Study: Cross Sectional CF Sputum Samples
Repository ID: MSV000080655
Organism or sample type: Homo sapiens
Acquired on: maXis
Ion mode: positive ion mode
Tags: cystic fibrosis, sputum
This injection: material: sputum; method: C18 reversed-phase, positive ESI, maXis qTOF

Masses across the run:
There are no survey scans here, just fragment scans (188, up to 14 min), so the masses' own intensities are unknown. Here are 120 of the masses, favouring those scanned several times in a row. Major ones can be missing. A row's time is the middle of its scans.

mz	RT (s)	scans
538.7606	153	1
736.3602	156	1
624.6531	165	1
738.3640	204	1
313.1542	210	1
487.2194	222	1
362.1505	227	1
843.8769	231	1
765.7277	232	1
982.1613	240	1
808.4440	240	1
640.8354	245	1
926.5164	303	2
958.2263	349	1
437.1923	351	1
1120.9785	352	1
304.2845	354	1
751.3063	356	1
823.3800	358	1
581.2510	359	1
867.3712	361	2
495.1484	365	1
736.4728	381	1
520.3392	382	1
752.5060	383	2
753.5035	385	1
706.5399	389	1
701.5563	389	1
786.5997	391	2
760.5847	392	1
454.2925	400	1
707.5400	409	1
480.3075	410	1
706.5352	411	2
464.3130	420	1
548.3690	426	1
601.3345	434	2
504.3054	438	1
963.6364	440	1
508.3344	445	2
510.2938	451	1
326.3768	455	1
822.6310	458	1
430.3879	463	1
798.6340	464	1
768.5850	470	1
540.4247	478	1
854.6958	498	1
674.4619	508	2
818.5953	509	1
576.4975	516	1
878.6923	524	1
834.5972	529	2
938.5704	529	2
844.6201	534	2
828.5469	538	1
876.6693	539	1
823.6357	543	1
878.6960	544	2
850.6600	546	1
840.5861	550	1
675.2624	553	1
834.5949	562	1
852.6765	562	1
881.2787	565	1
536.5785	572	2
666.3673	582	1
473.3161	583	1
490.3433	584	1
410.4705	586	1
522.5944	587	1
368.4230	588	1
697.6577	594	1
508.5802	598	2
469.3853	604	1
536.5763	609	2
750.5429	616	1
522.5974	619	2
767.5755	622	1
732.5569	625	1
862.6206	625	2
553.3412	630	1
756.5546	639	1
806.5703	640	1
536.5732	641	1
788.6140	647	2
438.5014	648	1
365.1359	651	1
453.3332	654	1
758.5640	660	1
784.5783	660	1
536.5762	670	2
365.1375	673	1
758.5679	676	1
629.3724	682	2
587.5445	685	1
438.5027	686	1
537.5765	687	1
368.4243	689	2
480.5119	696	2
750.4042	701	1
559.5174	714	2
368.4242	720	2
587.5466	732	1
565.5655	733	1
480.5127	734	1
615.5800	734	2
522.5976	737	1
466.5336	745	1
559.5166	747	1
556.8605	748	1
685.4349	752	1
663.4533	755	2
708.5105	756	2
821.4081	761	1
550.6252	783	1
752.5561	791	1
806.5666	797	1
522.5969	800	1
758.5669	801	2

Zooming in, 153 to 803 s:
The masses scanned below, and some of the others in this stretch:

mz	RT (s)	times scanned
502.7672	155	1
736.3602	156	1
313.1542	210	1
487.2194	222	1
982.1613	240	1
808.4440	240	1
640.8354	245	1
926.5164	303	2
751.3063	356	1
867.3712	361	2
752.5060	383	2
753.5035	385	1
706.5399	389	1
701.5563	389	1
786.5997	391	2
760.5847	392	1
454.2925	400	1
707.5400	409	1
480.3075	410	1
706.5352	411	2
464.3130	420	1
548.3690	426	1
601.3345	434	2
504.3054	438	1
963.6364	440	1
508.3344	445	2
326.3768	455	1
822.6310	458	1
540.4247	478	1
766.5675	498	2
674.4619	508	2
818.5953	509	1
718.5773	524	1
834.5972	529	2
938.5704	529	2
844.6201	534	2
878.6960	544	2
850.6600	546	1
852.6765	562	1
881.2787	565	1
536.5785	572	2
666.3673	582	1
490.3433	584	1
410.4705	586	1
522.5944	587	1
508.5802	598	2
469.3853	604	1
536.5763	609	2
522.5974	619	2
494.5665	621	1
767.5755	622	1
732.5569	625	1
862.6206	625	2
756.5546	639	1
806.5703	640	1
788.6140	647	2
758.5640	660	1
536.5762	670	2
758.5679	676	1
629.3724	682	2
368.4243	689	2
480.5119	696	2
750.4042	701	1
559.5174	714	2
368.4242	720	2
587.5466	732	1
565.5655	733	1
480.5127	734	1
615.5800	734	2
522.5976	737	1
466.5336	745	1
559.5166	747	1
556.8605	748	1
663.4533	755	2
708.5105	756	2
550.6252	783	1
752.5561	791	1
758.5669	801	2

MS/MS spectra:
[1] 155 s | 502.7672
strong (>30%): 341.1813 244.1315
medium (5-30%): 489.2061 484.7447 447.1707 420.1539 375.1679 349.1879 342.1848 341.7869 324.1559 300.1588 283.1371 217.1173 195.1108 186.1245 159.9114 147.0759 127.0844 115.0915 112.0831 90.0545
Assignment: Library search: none. No formula scored well. Small ions: 147.0759 C5H11N2O3+, 90.0545 C3H8NO2+.

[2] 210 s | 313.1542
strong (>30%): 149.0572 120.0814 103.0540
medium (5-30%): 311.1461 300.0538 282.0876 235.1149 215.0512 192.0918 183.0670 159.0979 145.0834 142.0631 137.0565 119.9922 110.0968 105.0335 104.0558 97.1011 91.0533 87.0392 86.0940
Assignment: Likely formula C18H20N2O3 ([M+H]+, ion C18H21N2O3+). Confidence 0.96. Class: Carboxylic acids and derivatives.
Assigned peaks:
m/z 183.0670 C12H9NO+•
m/z 120.0814 C8H10N+ (C10H11NO3 lost)
m/z 110.0968 C7H12N+
m/z 105.0335 C7H5O+
m/z 103.0540 C8H7+
m/z 97.1011 C7H13+
m/z 91.0533 C7H7+
Possible structures for C18H20N2O3 [M+H]+ (probability):
Phe-Phe, NC(Cc1ccccc1)C(=O)NC(Cc1ccccc1)C(=O)O 0.09
CC(NC(=O)C(N)Cc1ccccc1)C(=O)Oc1ccccc1 0.04
something else 0.87

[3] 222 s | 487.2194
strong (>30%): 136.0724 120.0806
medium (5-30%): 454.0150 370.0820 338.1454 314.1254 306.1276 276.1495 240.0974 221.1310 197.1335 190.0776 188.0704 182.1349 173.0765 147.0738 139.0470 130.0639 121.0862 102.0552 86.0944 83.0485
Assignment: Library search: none. No formula scored well. Small ions: 120.0806 C8H10N+, 102.0552 C4H8NO2+.

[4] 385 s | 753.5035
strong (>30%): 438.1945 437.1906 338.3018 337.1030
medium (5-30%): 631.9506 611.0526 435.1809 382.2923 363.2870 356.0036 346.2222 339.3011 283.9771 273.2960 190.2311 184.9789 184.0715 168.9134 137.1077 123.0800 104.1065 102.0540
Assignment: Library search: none. No formula scored well. Small ions: 137.1077 C8H13N2+, 104.1065 C5H14NO+, 102.0540 C4H8NO2+.

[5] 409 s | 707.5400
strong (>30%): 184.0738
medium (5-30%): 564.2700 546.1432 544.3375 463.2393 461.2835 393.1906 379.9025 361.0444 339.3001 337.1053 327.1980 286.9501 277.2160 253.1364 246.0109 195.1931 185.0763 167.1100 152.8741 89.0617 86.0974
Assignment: Best ion formula, uncertain: C38H77NO8P+. The selected precursor is its M+1 isotope peak.

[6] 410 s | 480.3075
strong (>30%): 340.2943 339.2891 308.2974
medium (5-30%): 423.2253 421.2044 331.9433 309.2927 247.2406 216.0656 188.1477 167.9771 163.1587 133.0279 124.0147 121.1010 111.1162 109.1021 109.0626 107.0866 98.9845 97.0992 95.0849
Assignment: The ion is C23H47NO7P+. Confidence 0.99. Class: Glycerophospholipids.
Assigned peaks:
m/z 339.2891 C21H39O3+ (C2H8NO4P lost)
m/z 247.2406 C18H31+
m/z 133.0279 C8H5O2+
m/z 124.0147 C2H7NO3P+
m/z 121.1010 C9H13+
m/z 111.1162 C8H15+
m/z 109.1021 C8H13+
m/z 107.0866 C8H11+
m/z 98.9845 H4O4P+
m/z 95.0849 C7H11+

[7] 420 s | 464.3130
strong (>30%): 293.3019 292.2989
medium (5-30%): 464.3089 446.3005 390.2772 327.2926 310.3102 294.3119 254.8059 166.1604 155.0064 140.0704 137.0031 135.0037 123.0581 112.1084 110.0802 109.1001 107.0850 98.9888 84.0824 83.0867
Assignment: Likely formula C23H46NO6P ([M+H]+, ion C23H47NO6P+). Confidence 0.92. Class: Glycerophospholipids.
Assigned peaks:
m/z 464.3089 C23H47NO6P+ (precursor)
m/z 446.3005 C23H45NO5P+ (H2O lost)
m/z 390.2772 C20H41NO4P+ (C3H6O2 lost)
m/z 310.3102 C20H40NO+ (C3H7O5P lost)
m/z 292.2989 C20H38N+ (C3H9O6P lost)
m/z 140.0704 C7H10NO2+
m/z 109.1001 C8H13+
m/z 107.0850 C8H11+
Possible structures for C23H46NO6P [M+H]+ (probability):
CCCCCC=CCC=CCCCCCCCCNCCOP(=O)(O)OCC(O)CO (in silico) 0.14
something else 0.86

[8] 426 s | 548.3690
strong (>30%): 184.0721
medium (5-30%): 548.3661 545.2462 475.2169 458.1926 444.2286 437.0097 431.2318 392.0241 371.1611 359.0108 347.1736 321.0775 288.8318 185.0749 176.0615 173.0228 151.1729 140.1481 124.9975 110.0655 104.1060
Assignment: Level 3: LPC 20:2 | C28H54NO7P | [M+H]+.
Assigned peaks:
m/z 548.3661 C28H55NO7P+ (precursor)
m/z 104.1060 C5H14NO+

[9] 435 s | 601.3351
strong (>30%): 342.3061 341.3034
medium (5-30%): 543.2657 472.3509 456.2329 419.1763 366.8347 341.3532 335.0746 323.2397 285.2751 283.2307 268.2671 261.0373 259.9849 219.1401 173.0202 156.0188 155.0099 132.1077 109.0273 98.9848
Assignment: A weak lead: LPI 18:0, C27H53O12P, [M+H]+. Confidence 0.66.
Assigned peaks:
m/z 341.3034 C21H41O3+
m/z 335.0746 C9H20O11P+
m/z 261.0373 C6H14O9P+
m/z 173.0202 C3H10O6P+
m/z 155.0099 C3H8O5P+
m/z 109.0273 C6H5O2+
m/z 98.9848 H4O4P+

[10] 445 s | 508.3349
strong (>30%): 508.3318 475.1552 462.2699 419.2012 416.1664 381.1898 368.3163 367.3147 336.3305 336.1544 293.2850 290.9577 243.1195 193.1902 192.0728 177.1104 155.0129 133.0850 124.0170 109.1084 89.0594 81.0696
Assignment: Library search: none. No formula scored well. Neutral losses: C2H8NO4P to 367.3147. Small ions: 89.0594 C4H9O2+, 81.0696 C6H9+.

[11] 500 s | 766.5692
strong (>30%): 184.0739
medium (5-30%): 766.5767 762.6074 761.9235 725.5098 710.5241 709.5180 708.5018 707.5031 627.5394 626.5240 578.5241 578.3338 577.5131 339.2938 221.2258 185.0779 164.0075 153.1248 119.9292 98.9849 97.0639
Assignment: Best ion formula, uncertain: C44H81NO7P+. Confidence 0.74. Class: Glycerophospholipids.
Assigned peaks:
m/z 766.5767 C44H81NO7P+ (precursor)
m/z 709.5180 C41H74O7P+ (C3H7N lost)
m/z 707.5031 C41H72O7P+ (C3H9N lost)
m/z 626.5240 C37H73NO4P+ (C7H8O3 lost)
m/z 578.5241 C33H73NO4P+ (C11H8O3 lost)
m/z 221.2258 C16H29+
m/z 98.9849 H4O4P+
m/z 97.0639 C6H9O+

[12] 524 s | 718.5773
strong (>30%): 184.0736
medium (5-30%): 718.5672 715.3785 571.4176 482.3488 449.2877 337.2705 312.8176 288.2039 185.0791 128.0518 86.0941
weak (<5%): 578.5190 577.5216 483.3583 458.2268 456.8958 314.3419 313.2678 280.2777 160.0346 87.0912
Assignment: Lipid: PC O-32:1 (C40H80NO7P, [M+H]+). Sum composition; the individual chains are not resolved.
Assigned peaks:
m/z 718.5672 C40H81NO7P+ (precursor)
m/z 577.5216 C37H69O4+
m/z 314.3419 C20H44NO+

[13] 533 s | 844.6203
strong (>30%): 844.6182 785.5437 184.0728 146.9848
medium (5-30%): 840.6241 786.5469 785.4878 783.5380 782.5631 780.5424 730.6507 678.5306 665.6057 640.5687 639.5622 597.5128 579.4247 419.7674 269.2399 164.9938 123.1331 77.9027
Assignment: Best ion formula, uncertain: C48H88NNaO7P+. Confidence 0.88. Class: Glycerophospholipids. Another ion of the same compound would help confirm this.
Assigned peaks:
m/z 844.6182 C48H88NNaO7P+ (precursor)
m/z 785.5437 C45H79NaO7P+ (C3H9N lost)
m/z 640.5687 C42H74NO3+
m/z 146.9848 C4H4O4P+

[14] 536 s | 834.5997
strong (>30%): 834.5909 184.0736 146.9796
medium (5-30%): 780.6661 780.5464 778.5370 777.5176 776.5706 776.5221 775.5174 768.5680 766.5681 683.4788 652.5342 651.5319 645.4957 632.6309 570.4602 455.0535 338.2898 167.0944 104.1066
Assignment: A weak lead: PC 40:6, C48H84NO8P, [M+H]+. Confidence 0.64.
Assigned peaks:
m/z 834.5909 C48H85NO8P+ (precursor)
m/z 780.5464 C48H77O6P+•
m/z 778.5370 C44H77NO8P+ (C4H8 lost)
m/z 776.5706 C46H81O7P+•
m/z 776.5221 C44H75NO8P+ (C4H10 lost)
m/z 768.5680 C47H79NO5P+
m/z 632.6309 C42H82NO2+
m/z 570.4602 C37H62O4+•
m/z 167.0944 C9H13NO2+•
m/z 104.1066 C5H14NO+

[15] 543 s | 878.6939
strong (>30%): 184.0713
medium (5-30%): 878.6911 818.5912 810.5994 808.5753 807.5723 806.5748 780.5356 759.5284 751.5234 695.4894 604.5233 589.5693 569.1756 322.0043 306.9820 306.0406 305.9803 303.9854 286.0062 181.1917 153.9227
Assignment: Best ion formula, uncertain: C52H97NO7P+. A better scan would help confirm this.

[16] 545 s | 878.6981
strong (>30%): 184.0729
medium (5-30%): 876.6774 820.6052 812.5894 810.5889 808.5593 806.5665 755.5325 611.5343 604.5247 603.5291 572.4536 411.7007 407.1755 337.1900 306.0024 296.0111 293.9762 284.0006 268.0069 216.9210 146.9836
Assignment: A weak lead: PC O-44:5, C52H96NO7P, [M+H]+.

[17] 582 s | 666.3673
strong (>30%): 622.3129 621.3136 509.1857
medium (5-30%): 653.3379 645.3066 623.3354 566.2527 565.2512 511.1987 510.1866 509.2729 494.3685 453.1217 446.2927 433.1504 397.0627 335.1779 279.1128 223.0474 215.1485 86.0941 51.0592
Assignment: C37H45FN9O2+ fits the precursor's mass; [M+H]+ of C37H44FN9O2. Structure not assigned.
Assigned peaks:
m/z 622.3129 C35H39FN8O2+•
m/z 621.3136 C35H38FN8O2+ (C2H7N lost)
m/z 566.2527 C31H31FN8O2+•
m/z 511.1987 C27H24FN8O2+ (C10H21N lost)
m/z 509.1857 C27H22FN8O2+ (C10H23N lost)
m/z 453.1217 C23H14FN8O2+
m/z 335.1779 C26H23+

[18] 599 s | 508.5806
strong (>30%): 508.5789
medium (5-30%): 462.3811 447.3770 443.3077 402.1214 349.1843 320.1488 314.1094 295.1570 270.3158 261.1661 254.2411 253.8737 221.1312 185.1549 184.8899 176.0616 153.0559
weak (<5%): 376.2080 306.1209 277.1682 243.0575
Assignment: Best ion formula, uncertain: C35H74N+.

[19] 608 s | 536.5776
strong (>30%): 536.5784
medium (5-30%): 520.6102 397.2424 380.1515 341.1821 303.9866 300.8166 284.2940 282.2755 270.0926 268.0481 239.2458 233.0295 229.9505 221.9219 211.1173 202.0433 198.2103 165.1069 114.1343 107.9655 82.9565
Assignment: Best ion formula, uncertain: C36H74NO+. A better scan would help confirm this.

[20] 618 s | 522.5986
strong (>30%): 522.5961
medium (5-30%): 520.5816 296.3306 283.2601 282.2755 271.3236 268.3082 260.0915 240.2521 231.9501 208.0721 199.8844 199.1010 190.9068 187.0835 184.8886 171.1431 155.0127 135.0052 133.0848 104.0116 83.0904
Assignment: Best ion formula, uncertain: C36H76N+. A better scan would help confirm this.

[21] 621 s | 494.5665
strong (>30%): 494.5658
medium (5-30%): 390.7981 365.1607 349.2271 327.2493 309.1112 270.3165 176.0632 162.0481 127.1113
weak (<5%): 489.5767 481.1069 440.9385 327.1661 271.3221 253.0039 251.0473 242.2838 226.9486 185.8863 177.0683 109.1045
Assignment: Best ion formula, uncertain: C34H72N+.

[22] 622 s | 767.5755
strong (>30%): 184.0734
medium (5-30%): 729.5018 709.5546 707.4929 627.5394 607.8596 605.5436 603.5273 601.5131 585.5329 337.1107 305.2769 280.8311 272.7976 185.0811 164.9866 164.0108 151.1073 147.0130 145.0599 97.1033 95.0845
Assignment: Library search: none. No formula scored well. Small ions: 151.1073 C5H15N2O3+, 145.0599 C5H9N2O3+.

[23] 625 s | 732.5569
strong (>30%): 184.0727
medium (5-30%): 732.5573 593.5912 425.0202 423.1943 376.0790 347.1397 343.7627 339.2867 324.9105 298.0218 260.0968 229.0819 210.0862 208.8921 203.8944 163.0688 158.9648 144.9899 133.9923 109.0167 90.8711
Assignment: PC 32:1, C40H78NO8P, [M+H]+; phosphatidylcholine by its class-specific fragments.
Assigned peaks:
m/z 732.5573 C40H79NO8P+ (precursor)
m/z 347.1397 C19H24O4P+
m/z 229.0819 C7H18O6P+
m/z 144.9899 CH6O6P+
m/z 109.0167 C5H3NO2+•

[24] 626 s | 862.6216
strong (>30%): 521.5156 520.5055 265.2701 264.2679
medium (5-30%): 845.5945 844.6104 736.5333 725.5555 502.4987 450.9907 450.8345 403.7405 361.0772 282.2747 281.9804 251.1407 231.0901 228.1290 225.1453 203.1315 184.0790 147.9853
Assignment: Likely formula C46H87NO13 ([M+H]+, ion C46H88NO13+).

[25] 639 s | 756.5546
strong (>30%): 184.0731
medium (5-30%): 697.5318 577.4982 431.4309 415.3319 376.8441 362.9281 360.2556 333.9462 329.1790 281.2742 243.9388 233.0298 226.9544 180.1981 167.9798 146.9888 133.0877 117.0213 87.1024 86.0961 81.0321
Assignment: phosphatidylcholine; PC 34:3; C42H78NO8P; [M+H]+.
Assigned peaks:
m/z 415.3319 C24H48O3P+
m/z 360.2556 C22H34NO3+
m/z 86.0961 C5H12N+

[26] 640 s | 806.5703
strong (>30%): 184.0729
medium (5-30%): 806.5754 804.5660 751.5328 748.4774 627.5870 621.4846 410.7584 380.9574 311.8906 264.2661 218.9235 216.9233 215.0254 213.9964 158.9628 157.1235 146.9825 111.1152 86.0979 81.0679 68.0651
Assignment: Likely the lipid PC 38:6 (C46H80NO8P, [M+H]+). Much of the strong signal is not assigned to this ion.

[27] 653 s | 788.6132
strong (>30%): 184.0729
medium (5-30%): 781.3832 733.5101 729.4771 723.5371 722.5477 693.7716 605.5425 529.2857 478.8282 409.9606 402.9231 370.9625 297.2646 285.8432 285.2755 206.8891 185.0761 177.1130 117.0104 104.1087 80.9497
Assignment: Lipid: PC 36:1 (C44H86NO8P, [M+H]+). Only the total of carbons and double bonds is known.
Assigned peaks:
m/z 722.5477 C42H77NO6P+

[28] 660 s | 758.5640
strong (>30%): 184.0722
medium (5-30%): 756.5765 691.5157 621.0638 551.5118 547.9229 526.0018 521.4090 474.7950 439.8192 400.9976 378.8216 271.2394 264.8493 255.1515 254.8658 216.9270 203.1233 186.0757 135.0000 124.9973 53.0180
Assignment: Lipid: PC 34:2 (C42H80NO8P, [M+H]+).
Assigned peaks:
m/z 521.4090 C32H58O3P+

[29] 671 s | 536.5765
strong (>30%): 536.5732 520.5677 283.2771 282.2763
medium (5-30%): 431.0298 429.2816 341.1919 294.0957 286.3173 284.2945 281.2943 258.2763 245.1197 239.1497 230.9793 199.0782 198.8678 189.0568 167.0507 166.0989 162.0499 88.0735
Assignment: Best ion formula, uncertain: C36H74NO+. A better scan would help confirm this. Much of the strong signal is not assigned to this ion.

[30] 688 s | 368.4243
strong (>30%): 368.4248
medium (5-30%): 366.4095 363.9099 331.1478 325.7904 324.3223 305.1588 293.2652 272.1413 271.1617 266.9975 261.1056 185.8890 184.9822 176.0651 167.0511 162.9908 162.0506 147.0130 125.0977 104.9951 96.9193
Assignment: Best ion formula, uncertain: C25H54N+. A better scan would help confirm this.

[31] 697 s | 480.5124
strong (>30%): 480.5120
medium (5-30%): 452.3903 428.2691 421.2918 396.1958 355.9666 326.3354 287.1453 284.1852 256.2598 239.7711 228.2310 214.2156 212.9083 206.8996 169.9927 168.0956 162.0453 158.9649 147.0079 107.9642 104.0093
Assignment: Best ion formula, uncertain: C32H66NO+. A better scan would help confirm this.

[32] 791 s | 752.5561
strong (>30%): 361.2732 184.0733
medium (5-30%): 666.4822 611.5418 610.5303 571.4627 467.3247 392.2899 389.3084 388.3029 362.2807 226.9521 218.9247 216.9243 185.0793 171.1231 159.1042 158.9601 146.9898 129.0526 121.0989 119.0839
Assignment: Best ion formula, uncertain: C43H79NO7P+. Confidence 0.85. Class: Glycerophospholipids.
Assigned peaks:
m/z 666.4822 C38H69NO6P+ (C5H10O lost)
m/z 611.5418 C41H71O3+ (C2H8NO4P lost)
m/z 610.5303 C37H73NO3P+ (C6H6O4 lost)
m/z 392.2899 C20H43NO4P+
m/z 389.3084 C28H39N+•
m/z 362.2807 C19H41NO3P+
m/z 361.2732 C23H37O3+
m/z 159.1042 C11H13N+•

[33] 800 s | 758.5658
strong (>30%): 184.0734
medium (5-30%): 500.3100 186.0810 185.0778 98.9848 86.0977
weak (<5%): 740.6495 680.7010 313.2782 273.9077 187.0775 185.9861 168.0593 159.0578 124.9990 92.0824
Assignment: [M+H]+ of PC 34:2, C42H80NO8P (rule-based lipid annotation).
Assigned peaks:
m/z 500.3100 C26H47NO6P+
m/z 124.9990 C2H6O4P+
m/z 98.9848 H4O4P+

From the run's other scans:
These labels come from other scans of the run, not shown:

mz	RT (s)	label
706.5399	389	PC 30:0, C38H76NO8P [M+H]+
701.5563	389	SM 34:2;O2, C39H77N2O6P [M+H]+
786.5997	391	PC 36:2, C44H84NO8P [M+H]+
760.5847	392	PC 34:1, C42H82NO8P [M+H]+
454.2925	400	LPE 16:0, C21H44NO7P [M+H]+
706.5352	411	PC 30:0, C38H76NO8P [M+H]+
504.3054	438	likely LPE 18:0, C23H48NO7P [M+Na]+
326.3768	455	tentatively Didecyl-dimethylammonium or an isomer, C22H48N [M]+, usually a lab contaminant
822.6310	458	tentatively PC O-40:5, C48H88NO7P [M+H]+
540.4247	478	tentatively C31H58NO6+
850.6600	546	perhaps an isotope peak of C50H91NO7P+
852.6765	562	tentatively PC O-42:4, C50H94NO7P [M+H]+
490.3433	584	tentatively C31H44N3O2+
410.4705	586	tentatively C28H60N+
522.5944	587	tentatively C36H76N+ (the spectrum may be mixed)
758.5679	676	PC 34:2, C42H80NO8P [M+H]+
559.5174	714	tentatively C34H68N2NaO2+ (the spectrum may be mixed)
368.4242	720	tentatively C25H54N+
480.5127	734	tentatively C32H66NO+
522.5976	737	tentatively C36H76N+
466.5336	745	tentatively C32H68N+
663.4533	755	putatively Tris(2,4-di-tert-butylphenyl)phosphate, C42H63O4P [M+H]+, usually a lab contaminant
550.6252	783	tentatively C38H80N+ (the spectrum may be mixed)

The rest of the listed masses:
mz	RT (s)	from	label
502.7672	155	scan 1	unassigned
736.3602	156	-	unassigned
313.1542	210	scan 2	probably C18H20N2O3 [M+H]+
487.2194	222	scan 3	unassigned
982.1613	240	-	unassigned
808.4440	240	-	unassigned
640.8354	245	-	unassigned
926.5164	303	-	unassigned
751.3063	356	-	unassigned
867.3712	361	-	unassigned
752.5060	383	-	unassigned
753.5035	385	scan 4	unassigned
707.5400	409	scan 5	perhaps an isotope peak of C38H77NO8P+
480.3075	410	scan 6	C23H47NO7P+
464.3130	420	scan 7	probably C23H46NO6P [M+H]+
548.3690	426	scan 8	LPC 20:2, C28H54NO7P [M+H]+
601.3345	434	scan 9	tentatively LPI 18:0, C27H53O12P [M+H]+
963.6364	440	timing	probably [2M+H]+ of the molecule that gives 504.3054 (likely LPE 18:0)
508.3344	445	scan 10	unassigned
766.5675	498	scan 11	tentatively C44H81NO7P+
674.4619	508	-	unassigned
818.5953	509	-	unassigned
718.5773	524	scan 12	PC O-32:1, C40H80NO7P [M+H]+
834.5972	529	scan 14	tentatively PC 40:6, C48H84NO8P [M+H]+
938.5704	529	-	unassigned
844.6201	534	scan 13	tentatively C48H88NNaO7P+
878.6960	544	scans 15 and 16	tentatively PC O-44:5, C52H96NO7P [M+H]+
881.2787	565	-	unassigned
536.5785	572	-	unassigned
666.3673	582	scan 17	probably C37H44FN9O2 [M+H]+
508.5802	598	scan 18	tentatively C35H74N+
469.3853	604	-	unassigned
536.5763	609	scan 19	tentatively C36H74NO+
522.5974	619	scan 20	tentatively C36H76N+
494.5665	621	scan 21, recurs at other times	tentatively C34H72N+ (perhaps background, or a peak's tail)
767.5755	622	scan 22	unassigned
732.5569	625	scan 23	PC 32:1, C40H78NO8P [M+H]+
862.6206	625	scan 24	probably C46H87NO13 [M+H]+
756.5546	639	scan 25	PC 34:3, C42H78NO8P [M+H]+
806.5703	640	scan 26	likely PC 38:6, C46H80NO8P [M+H]+ (the spectrum may be mixed)
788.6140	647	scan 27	PC 36:1, C44H86NO8P [M+H]+
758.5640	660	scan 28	PC 34:2, C42H80NO8P [M+H]+
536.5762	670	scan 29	tentatively C36H74NO+ (the spectrum may be mixed)
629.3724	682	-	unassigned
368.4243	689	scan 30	tentatively C25H54N+
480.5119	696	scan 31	tentatively C32H66NO+
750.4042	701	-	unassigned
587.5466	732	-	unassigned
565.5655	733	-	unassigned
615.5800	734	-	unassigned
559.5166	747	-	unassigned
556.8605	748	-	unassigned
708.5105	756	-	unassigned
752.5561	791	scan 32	tentatively C43H79NO7P+
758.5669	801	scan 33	PC 34:2, C42H80NO8P [M+H]+

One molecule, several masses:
- At 438 s, 2 masses probably come from one molecule, likely LPE 18:0 (C23H48NO7P): 504.3054 [M+Na]+ and 963.6364 [2M+H]+.